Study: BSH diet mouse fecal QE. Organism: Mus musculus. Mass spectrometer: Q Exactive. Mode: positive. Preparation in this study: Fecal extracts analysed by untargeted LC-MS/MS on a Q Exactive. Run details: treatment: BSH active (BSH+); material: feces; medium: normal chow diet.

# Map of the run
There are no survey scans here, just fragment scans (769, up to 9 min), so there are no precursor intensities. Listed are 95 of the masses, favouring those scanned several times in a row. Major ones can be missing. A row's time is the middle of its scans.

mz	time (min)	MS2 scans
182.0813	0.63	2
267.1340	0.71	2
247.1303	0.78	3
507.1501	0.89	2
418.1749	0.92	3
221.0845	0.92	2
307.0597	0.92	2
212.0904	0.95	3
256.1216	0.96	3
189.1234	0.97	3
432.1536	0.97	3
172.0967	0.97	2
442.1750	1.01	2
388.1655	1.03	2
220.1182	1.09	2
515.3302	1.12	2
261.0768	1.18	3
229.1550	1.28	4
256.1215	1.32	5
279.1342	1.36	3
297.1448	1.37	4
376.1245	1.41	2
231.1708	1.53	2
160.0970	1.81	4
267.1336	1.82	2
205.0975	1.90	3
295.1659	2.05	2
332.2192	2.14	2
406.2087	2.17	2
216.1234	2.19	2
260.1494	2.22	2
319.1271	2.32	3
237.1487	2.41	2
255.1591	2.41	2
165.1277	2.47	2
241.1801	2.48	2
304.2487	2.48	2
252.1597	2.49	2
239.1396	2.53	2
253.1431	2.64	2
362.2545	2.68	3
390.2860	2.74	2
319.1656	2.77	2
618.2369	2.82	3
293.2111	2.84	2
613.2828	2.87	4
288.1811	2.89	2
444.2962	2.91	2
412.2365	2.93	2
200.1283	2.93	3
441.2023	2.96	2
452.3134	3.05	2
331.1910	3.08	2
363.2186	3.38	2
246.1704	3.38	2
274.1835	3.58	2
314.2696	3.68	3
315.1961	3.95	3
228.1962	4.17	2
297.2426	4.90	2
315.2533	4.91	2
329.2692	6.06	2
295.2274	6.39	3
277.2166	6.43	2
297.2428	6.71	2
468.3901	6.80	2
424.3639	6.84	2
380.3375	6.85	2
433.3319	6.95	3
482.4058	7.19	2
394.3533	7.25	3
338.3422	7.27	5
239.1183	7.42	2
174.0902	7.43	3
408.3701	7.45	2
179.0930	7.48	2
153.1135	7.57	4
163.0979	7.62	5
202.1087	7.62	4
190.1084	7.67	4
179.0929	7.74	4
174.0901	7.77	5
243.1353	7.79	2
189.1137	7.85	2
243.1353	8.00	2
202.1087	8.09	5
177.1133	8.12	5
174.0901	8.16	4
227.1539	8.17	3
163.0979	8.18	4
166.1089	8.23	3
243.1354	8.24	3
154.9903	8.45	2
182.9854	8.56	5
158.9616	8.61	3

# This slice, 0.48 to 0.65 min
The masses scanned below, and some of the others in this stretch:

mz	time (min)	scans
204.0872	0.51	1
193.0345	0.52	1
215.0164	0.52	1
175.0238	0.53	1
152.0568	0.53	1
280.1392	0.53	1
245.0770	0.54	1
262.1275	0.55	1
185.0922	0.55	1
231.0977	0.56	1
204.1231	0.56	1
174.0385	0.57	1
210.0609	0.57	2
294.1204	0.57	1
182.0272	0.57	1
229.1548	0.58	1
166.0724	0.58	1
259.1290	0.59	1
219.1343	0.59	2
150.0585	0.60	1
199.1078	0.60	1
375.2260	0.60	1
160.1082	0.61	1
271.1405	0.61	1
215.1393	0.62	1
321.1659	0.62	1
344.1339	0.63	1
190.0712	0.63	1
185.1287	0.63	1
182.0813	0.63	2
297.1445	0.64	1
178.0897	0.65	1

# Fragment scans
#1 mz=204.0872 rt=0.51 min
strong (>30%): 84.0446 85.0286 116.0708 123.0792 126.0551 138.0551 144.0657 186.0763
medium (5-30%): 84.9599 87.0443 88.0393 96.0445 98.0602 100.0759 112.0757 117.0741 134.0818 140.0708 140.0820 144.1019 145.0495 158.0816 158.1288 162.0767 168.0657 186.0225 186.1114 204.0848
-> The ion is C8H14NO5+. Confidence 1.00.
Peak assignments:
204.0848: C8H14NO5+ precursor
186.0763: C8H12NO4+
168.0657: C8H10NO3+
162.0767: C6H12NO4+
158.0816: C7H12NO3+
145.0495: C6H9O4+
144.0657: C6H10NO3+
140.0708: C7H10NO2+
138.0551: C7H8NO2+
134.0818: C5H12NO3+
126.0551: C6H8NO2+
116.0708: C5H10NO2+
112.0757: C6H10NO+
100.0759: C5H10NO+
98.0602: C5H8NO+
96.0445: C5H6NO+
88.0393: C3H6NO2+
87.0443: C4H7O2+
85.0286: C4H5O2+
84.0446: C4H6NO+
Chance of each structure:
0.20 N-acetylglucosamine, CC(=O)NC1C(O)OC(CO)C(O)C1O as [M+H-H2O]+
0.05 N-Acetyl-glucopyranosylamine, CC(=O)NC1OC(CO)C(O)C(O)C1O as [M+H-H2O]+
0.04 CC(=O)NC1C(O)C(O)OC(CO)C1O as [M+H-H2O]+
0.04 CC(=O)NC1C2OCC(O2)C(O)C1O as [M+H]+
0.03 N2-Acetyl-aminoadipate, CC(=O)NC(CCCC(=O)O)C(=O)O as [M+H]+
0.64 none of these

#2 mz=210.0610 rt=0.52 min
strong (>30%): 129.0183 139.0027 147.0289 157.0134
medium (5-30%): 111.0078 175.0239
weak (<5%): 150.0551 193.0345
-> Putatively Citric acid (C6H8O7, [M+NH4]+): O=C(O)CC(O)(CC(=O)O)C(=O)O. Compound class: Carboxylic acids and derivatives.
Peak assignments:
193.0345: C6H9O7+
175.0239: C6H7O6+
157.0134: C6H5O5+
147.0289: C5H7O5+
129.0183: C5H5O4+
111.0078: C5H3O3+

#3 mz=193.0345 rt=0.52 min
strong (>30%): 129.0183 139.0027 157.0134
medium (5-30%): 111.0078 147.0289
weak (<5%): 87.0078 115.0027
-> Appears at about the same time as scan 2, and the two masses fit one molecule, C6H8O7, as [M+NH4]+ there and [M+H]+ here. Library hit: Citric acid; C6H8O7; [M+H]+; O=C(O)CC(O)(CC(=O)O)C(=O)O.
Peak assignments:
157.0134: C6H5O5+
147.0289: C5H7O5+
129.0183: C5H5O4+
115.0027: C4H3O4+
111.0078: C5H3O3+

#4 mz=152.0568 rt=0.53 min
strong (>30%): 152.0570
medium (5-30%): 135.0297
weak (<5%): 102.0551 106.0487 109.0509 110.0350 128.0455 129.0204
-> The ion is C5H6N5O+. Confidence 1.00.
Peak assignments:
152.0570: C5H6N5O+ precursor
135.0297: C5H3N4O+
110.0350: C4H4N3O+
109.0509: C4H5N4+

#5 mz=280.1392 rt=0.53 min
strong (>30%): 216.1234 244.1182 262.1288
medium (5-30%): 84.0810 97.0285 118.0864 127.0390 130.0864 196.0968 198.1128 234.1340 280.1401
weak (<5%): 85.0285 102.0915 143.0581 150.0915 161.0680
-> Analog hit: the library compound | CC(C)CC(NC(C=O)C(O)C(O)C(O)CO)C(=O)O | [M+H]+ | delta -14.0157 | -CH2. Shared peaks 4, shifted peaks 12. Likely C11H21NO7, observed as [M+H]+. Most simply one CH2 fewer (demethylated form or lower homolog), position undetermined. Treat the relationship as a lead only.
Peak assignments:
280.1401: C11H22NO7+ precursor
262.1288: C11H20NO6+
244.1182: C11H18NO5+
234.1340: C10H20NO5+
216.1234: C10H18NO4+
198.1128: C10H16NO3+
196.0968: C10H14NO3+
150.0915: C9H12NO+
127.0390: C6H7O3+
118.0864: C5H12NO2+
97.0285: C5H5O2+
85.0285: C4H5O2+

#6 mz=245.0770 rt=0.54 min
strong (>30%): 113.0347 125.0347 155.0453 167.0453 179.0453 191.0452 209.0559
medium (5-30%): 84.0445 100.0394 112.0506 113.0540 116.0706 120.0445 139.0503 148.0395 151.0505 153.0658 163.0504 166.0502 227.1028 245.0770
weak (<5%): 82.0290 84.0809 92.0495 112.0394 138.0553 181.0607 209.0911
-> [M+H]+ of Pseudouridine (C9H12N2O6); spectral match. OCC1OC(c2cnc(O)nc2O)C(O)C1O. Class: Nucleosides, nucleotides, and analogues / Nucleoside and nucleotide analogues.
Peak assignments:
245.0770: C9H13N2O6+ precursor
209.0559: C9H9N2O4+
191.0452: C9H7N2O3+
181.0607: C8H9N2O3+
179.0453: C8H7N2O3+
167.0453: C7H7N2O3+
166.0502: C8H8NO3+
163.0504: C8H7N2O2+
155.0453: C6H7N2O3+
153.0658: C7H9N2O2+
151.0505: C7H7N2O2+
148.0395: C8H6NO2+
139.0503: C6H7N2O2+
138.0553: C7H8NO2+
125.0347: C5H5N2O2+
120.0445: C7H6NO+
112.0394: C5H6NO2+
100.0394: C4H6NO2+
92.0495: C6H6N+
84.0445: C4H6NO+
82.0290: C4H4NO+

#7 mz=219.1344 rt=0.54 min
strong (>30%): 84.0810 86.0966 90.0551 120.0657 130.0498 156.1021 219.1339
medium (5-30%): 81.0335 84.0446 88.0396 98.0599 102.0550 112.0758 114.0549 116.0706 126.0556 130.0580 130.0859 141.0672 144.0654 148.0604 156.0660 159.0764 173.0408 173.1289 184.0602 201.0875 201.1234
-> C9H19N2O4+; most likely C9H18N2O4 as [M+H]+. No structure assigned. Confidence 0.95. Class: Carboxylic acids and derivatives.
Peak assignments:
219.1339: C9H19N2O4+ precursor
201.1234: C9H17N2O3+
173.1289: C8H17N2O2+
159.0764: C6H11N2O3+
156.1021: C8H14NO2+
156.0660: C7H10NO3+
148.0604: C5H10NO4+
144.0654: C6H10NO3+
130.0859: C6H12NO2+
130.0498: C5H8NO3+
126.0556: C6H8NO2+
120.0657: C4H10NO3+
116.0706: C5H10NO2+
114.0549: C5H8NO2+
112.0758: C6H10NO+
102.0550: C4H8NO2+
98.0599: C5H8NO+
90.0551: C3H8NO2+
88.0396: C3H6NO2+
86.0966: C5H12N+
84.0810: C5H10N+
84.0446: C4H6NO+
81.0335: C5H5O+
Chance of each structure for C9H18N2O4 [M+H]+:
0.18 valylthreonine, CC(C)C(N)C(=O)NC(C(=O)O)C(C)O
0.82 none of these

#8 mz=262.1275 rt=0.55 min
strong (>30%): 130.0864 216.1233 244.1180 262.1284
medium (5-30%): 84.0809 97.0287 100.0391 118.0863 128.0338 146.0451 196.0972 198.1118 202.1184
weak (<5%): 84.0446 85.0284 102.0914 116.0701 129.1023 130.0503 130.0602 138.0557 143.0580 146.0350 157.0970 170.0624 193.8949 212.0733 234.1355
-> Best ion formula, uncertain: C11H20NO6+. This scan alone may not settle the call. Confidence 0.82.
Peak assignments:
262.1284: C11H20NO6+ precursor
244.1180: C11H18NO5+
216.1233: C10H18NO4+
198.1118: C10H16NO3+
196.0972: C10H14NO3+
146.0451: C5H8NO4+
130.0864: C6H12NO2+
130.0503: C5H8NO3+
128.0338: C5H6NO3+
118.0863: C5H12NO2+
116.0701: C5H10NO2+
100.0391: C4H6NO2+
97.0287: C5H5O2+
84.0809: C5H10N+
Chance of each structure for C11H21NO7 [M+H-H2O]+:
0.11 N-(1-Deoxy-1-fructosyl)valine, CC(C)C(NCC1(O)OC(CO)C(O)C1O)C(=O)O
0.07 CC(C)C(NCC(=O)C(O)C(O)C(O)CO)C(=O)O
0.03 N-(1-deoxy-fructopyranos-1-yl)-valine betaine, CC(C)C(NCC1(O)OCC(O)C(O)C1O)C(=O)O
0.79 none of these

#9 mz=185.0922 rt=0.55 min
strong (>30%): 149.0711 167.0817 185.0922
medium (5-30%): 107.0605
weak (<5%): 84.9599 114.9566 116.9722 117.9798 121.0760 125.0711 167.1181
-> C8H13N2O3+; most likely C8H12N2O3 as [M+H]+. No structure assigned. Confidence 0.94. Class: Diazines.
Peak assignments:
185.0922: C8H13N2O3+ precursor
167.0817: C8H11N2O2+
149.0711: C8H9N2O+
125.0711: C6H9N2O+
107.0605: C6H7N2+
Chance of each structure for C8H12N2O3 [M+H]+:
0.18 4-pyrazin-2-ylbutane-1,2,3-triol, OCC(O)C(O)Cc1cnccn1
0.18 3-[3-(hydroxymethyl)pyrazin-2-yl]propane-1,2-diol, OCc1nccnc1CC(O)CO
0.64 none of these

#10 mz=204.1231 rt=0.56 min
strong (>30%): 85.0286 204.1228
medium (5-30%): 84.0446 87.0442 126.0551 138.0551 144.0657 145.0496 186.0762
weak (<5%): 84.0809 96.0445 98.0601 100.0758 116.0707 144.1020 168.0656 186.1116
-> The ion is C9H18NO4+. Confidence 1.00. Class: Fatty Acyls.
Peak assignments:
204.1228: C9H18NO4+ precursor
145.0496: C6H9O4+
144.1020: C7H14NO2+
144.0657: C6H10NO3+
138.0551: C7H8NO2+
126.0551: C6H8NO2+
100.0758: C5H10NO+
87.0442: C4H7O2+
85.0286: C4H5O2+
84.0446: C4H6NO+

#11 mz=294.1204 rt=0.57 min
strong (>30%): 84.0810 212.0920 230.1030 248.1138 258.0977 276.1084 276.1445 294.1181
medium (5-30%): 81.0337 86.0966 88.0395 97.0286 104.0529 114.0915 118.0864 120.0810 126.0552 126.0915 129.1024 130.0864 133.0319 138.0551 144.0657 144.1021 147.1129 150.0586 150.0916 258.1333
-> C11H20NO8+; most likely C11H19NO8 as [M+H]+. No structure assigned. Confidence 0.97. Class: Carboxylic acids and derivatives.
Peak assignments:
294.1181: C11H20NO8+ precursor
276.1084: C11H18NO7+
258.0977: C11H16NO6+
248.1138: C10H18NO6+
230.1030: C10H16NO5+
212.0920: C10H14NO4+
150.0916: C9H12NO+
144.1021: C7H14NO2+
144.0657: C6H10NO3+
138.0551: C7H8NO2+
130.0864: C6H12NO2+
126.0915: C7H12NO+
126.0552: C6H8NO2+
120.0810: C8H10N+
118.0864: C5H12NO2+
114.0915: C6H12NO+
97.0286: C5H5O2+
88.0395: C3H6NO2+
86.0966: C5H12N+
84.0810: C5H10N+
81.0337: C5H5O+
Chance of each structure for C11H19NO8 [M+H]+:
0.13 CC(C)C(NC(=O)C1OC(O)C(O)C(O)C1O)C(=O)O (in silico)
0.87 none of these

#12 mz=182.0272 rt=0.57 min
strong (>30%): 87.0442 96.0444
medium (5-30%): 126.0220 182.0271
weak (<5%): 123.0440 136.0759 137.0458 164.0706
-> Formula only (level 4): ion C8H8NO2S+; adduct uncertain.
Peak assignments:
182.0271: C8H8NO2S+ precursor
96.0444: C5H6NO+

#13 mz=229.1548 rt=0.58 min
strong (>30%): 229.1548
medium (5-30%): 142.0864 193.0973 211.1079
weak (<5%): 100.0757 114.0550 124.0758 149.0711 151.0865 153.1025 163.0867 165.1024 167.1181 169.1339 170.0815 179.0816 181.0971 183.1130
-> The ion is C11H21N2O3+. Confidence 0.94.
Peak assignments:
229.1548: C11H21N2O3+ precursor
183.1130: C9H15N2O2+
181.0971: C9H13N2O2+
170.0815: C8H12NO3+
169.1339: C9H17N2O+
167.1181: C9H15N2O+
165.1024: C9H13N2O+
163.0867: C9H11N2O+
153.1025: C8H13N2O+
151.0865: C8H11N2O+
149.0711: C8H9N2O+
142.0864: C7H12NO2+
124.0758: C7H10NO+
114.0550: C5H8NO2+
100.0757: C5H10NO+

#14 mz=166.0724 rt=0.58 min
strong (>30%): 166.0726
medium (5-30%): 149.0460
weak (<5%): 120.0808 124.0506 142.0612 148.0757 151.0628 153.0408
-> C6H8N5O+; most likely C6H7N5O as [M+H]+. No structure assigned. Confidence 0.97. Class: Imidazopyrimidines.
Peak assignments:
166.0726: C6H8N5O+ precursor
149.0460: C6H5N4O+
124.0506: C5H6N3O+
Chance of each structure for C6H7N5O [M+H]+:
0.31 7-MeG, Cn1cnc2nc(N)nc(O)c21
0.09 1-Methylguanine, Cn1c(N)nc2nc[nH]c2c1=O
0.04 9-Methylguanine, Cn1cnc2c(O)nc(N)nc21
0.56 none of these

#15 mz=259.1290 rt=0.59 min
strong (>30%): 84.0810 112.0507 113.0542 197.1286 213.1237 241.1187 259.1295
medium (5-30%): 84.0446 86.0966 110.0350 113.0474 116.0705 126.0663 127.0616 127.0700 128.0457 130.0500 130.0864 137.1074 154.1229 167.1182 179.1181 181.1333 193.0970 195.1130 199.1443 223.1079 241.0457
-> Best ion formula, uncertain: C11H19N2O5+. Confidence 0.76. Class: Carboxylic acids and derivatives.
Peak assignments:
259.1295: C11H19N2O5+ precursor
241.1187: C11H17N2O4+
223.1079: C11H15N2O3+
213.1237: C10H17N2O3+
197.1286: C10H17N2O2+
195.1130: C10H15N2O2+
193.0970: C10H13N2O2+
181.1333: C10H17N2O+
179.1181: C10H15N2O+
167.1182: C9H15N2O+
154.1229: C9H16NO+
137.1074: C8H13N2+
130.0864: C6H12NO2+
130.0500: C5H8NO3+
116.0705: C5H10NO2+
86.0966: C5H12N+
84.0810: C5H10N+
84.0446: C4H6NO+

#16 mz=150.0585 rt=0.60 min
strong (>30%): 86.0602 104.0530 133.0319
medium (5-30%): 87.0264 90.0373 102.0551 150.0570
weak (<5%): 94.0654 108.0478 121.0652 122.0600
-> The ion is C5H12NO2S+. Confidence 1.00.
Peak assignments:
150.0570: C5H12NO2S+ precursor
133.0319: C5H9O2S+
104.0530: C4H10NS+
102.0551: C4H8NO2+
90.0373: C3H8NS+
87.0264: C4H7S+
86.0602: C4H8NO+

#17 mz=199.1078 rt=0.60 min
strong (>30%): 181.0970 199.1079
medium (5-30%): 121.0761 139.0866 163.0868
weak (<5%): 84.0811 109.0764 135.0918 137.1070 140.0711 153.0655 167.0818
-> C9H15N2O3+; most likely C9H14N2O3 as [M+H]+. No structure assigned. Confidence 0.94.
Peak assignments:
199.1079: C9H15N2O3+ precursor
181.0970: C9H13N2O2+
163.0868: C9H11N2O+
139.0866: C7H11N2O+
121.0761: C7H9N2+
Chance of each structure for C9H14N2O3 [M+H]+:
0.26 2-Methyl-3-(2',3',4'-trihydroxybutyl)pyrazine, Cc1nccnc1CC(O)C(O)CO
0.22 4-(6-methylpyrazin-2-yl)butane-1,2,3-triol, Cc1cncc(CC(O)C(O)CO)n1
0.52 none of these

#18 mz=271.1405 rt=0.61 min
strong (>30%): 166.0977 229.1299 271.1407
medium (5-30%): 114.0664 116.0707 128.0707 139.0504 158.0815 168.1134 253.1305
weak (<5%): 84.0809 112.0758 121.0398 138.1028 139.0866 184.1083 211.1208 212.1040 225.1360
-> C11H19N4O4+; most likely C11H18N4O4 as [M+H]+. No structure assigned. Confidence 0.98. Class: Carboxylic acids and derivatives.
Peak assignments:
271.1407: C11H19N4O4+ precursor
253.1305: C11H17N4O3+
229.1299: C9H17N4O3+
212.1040: C9H14N3O3+
184.1083: C8H14N3O2+
168.1134: C8H14N3O+
166.0977: C8H12N3O+
158.0815: C7H12NO3+
139.0866: C7H11N2O+
139.0504: C6H7N2O2+
138.1028: C7H12N3+
128.0707: C6H10NO2+
116.0707: C5H10NO2+
114.0664: C4H8N3O+
112.0758: C6H10NO+
Chance of each structure for C11H18N4O4 [M+H]+:
0.17 CC(=O)NC(CCCN=C1NC(=O)C(C)N1)C(=O)O (in silico)
0.83 none of these

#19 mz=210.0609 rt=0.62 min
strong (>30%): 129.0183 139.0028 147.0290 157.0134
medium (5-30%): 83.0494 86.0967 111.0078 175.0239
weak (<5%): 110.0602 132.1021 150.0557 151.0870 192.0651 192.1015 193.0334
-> The ion is C6H12NO7+. Confidence 1.00. Class: Carboxylic acids and derivatives.
Peak assignments:
175.0239: C6H7O6+
157.0134: C6H5O5+
147.0290: C5H7O5+
129.0183: C5H5O4+
111.0078: C5H3O3+
83.0494: C5H7O+

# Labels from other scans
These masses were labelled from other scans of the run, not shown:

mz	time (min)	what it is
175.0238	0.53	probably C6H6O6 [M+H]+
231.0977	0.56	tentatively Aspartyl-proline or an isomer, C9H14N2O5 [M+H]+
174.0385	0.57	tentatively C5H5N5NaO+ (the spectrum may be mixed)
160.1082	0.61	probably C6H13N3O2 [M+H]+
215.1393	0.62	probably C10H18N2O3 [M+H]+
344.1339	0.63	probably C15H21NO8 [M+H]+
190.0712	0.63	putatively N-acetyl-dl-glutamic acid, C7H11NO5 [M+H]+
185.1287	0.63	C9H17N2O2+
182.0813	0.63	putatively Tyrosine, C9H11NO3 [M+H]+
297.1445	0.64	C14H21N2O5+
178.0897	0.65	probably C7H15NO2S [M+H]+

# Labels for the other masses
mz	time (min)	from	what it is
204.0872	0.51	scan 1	C8H14NO5+
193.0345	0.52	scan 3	putatively Citric acid, C6H8O7 [M+H]+
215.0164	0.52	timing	probably [M+Na]+ of the molecule that gives 193.0345 (putatively Citric acid)
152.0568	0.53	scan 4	C5H6N5O+
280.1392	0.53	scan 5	probably C11H21NO7 [M+H]+
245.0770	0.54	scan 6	putatively Pseudouridine, C9H12N2O6 [M+H]+
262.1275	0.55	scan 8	tentatively C11H20NO6+
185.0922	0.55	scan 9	probably C8H12N2O3 [M+H]+
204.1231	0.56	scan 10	C9H18NO4+
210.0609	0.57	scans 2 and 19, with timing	probably [M+NH4]+ of the molecule that gives 193.0345 (putatively Citric acid)
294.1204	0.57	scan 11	probably C11H19NO8 [M+H]+
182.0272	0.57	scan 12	C8H8NO2S+
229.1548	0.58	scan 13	C11H21N2O3+
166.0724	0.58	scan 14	probably C6H7N5O [M+H]+
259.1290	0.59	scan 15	tentatively C11H19N2O5+
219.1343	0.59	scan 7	probably C9H18N2O4 [M+H]+
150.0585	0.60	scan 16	C5H12NO2S+
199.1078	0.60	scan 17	probably C9H14N2O3 [M+H]+
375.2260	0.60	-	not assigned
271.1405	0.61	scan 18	probably C11H18N4O4 [M+H]+
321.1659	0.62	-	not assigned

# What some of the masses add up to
- At 0.52 min, 3 masses probably come from one molecule, putatively Citric acid (C6H8O7): 193.0345 [M+H]+, 215.0164 [M+Na]+ and 210.0609 [M+NH4]+.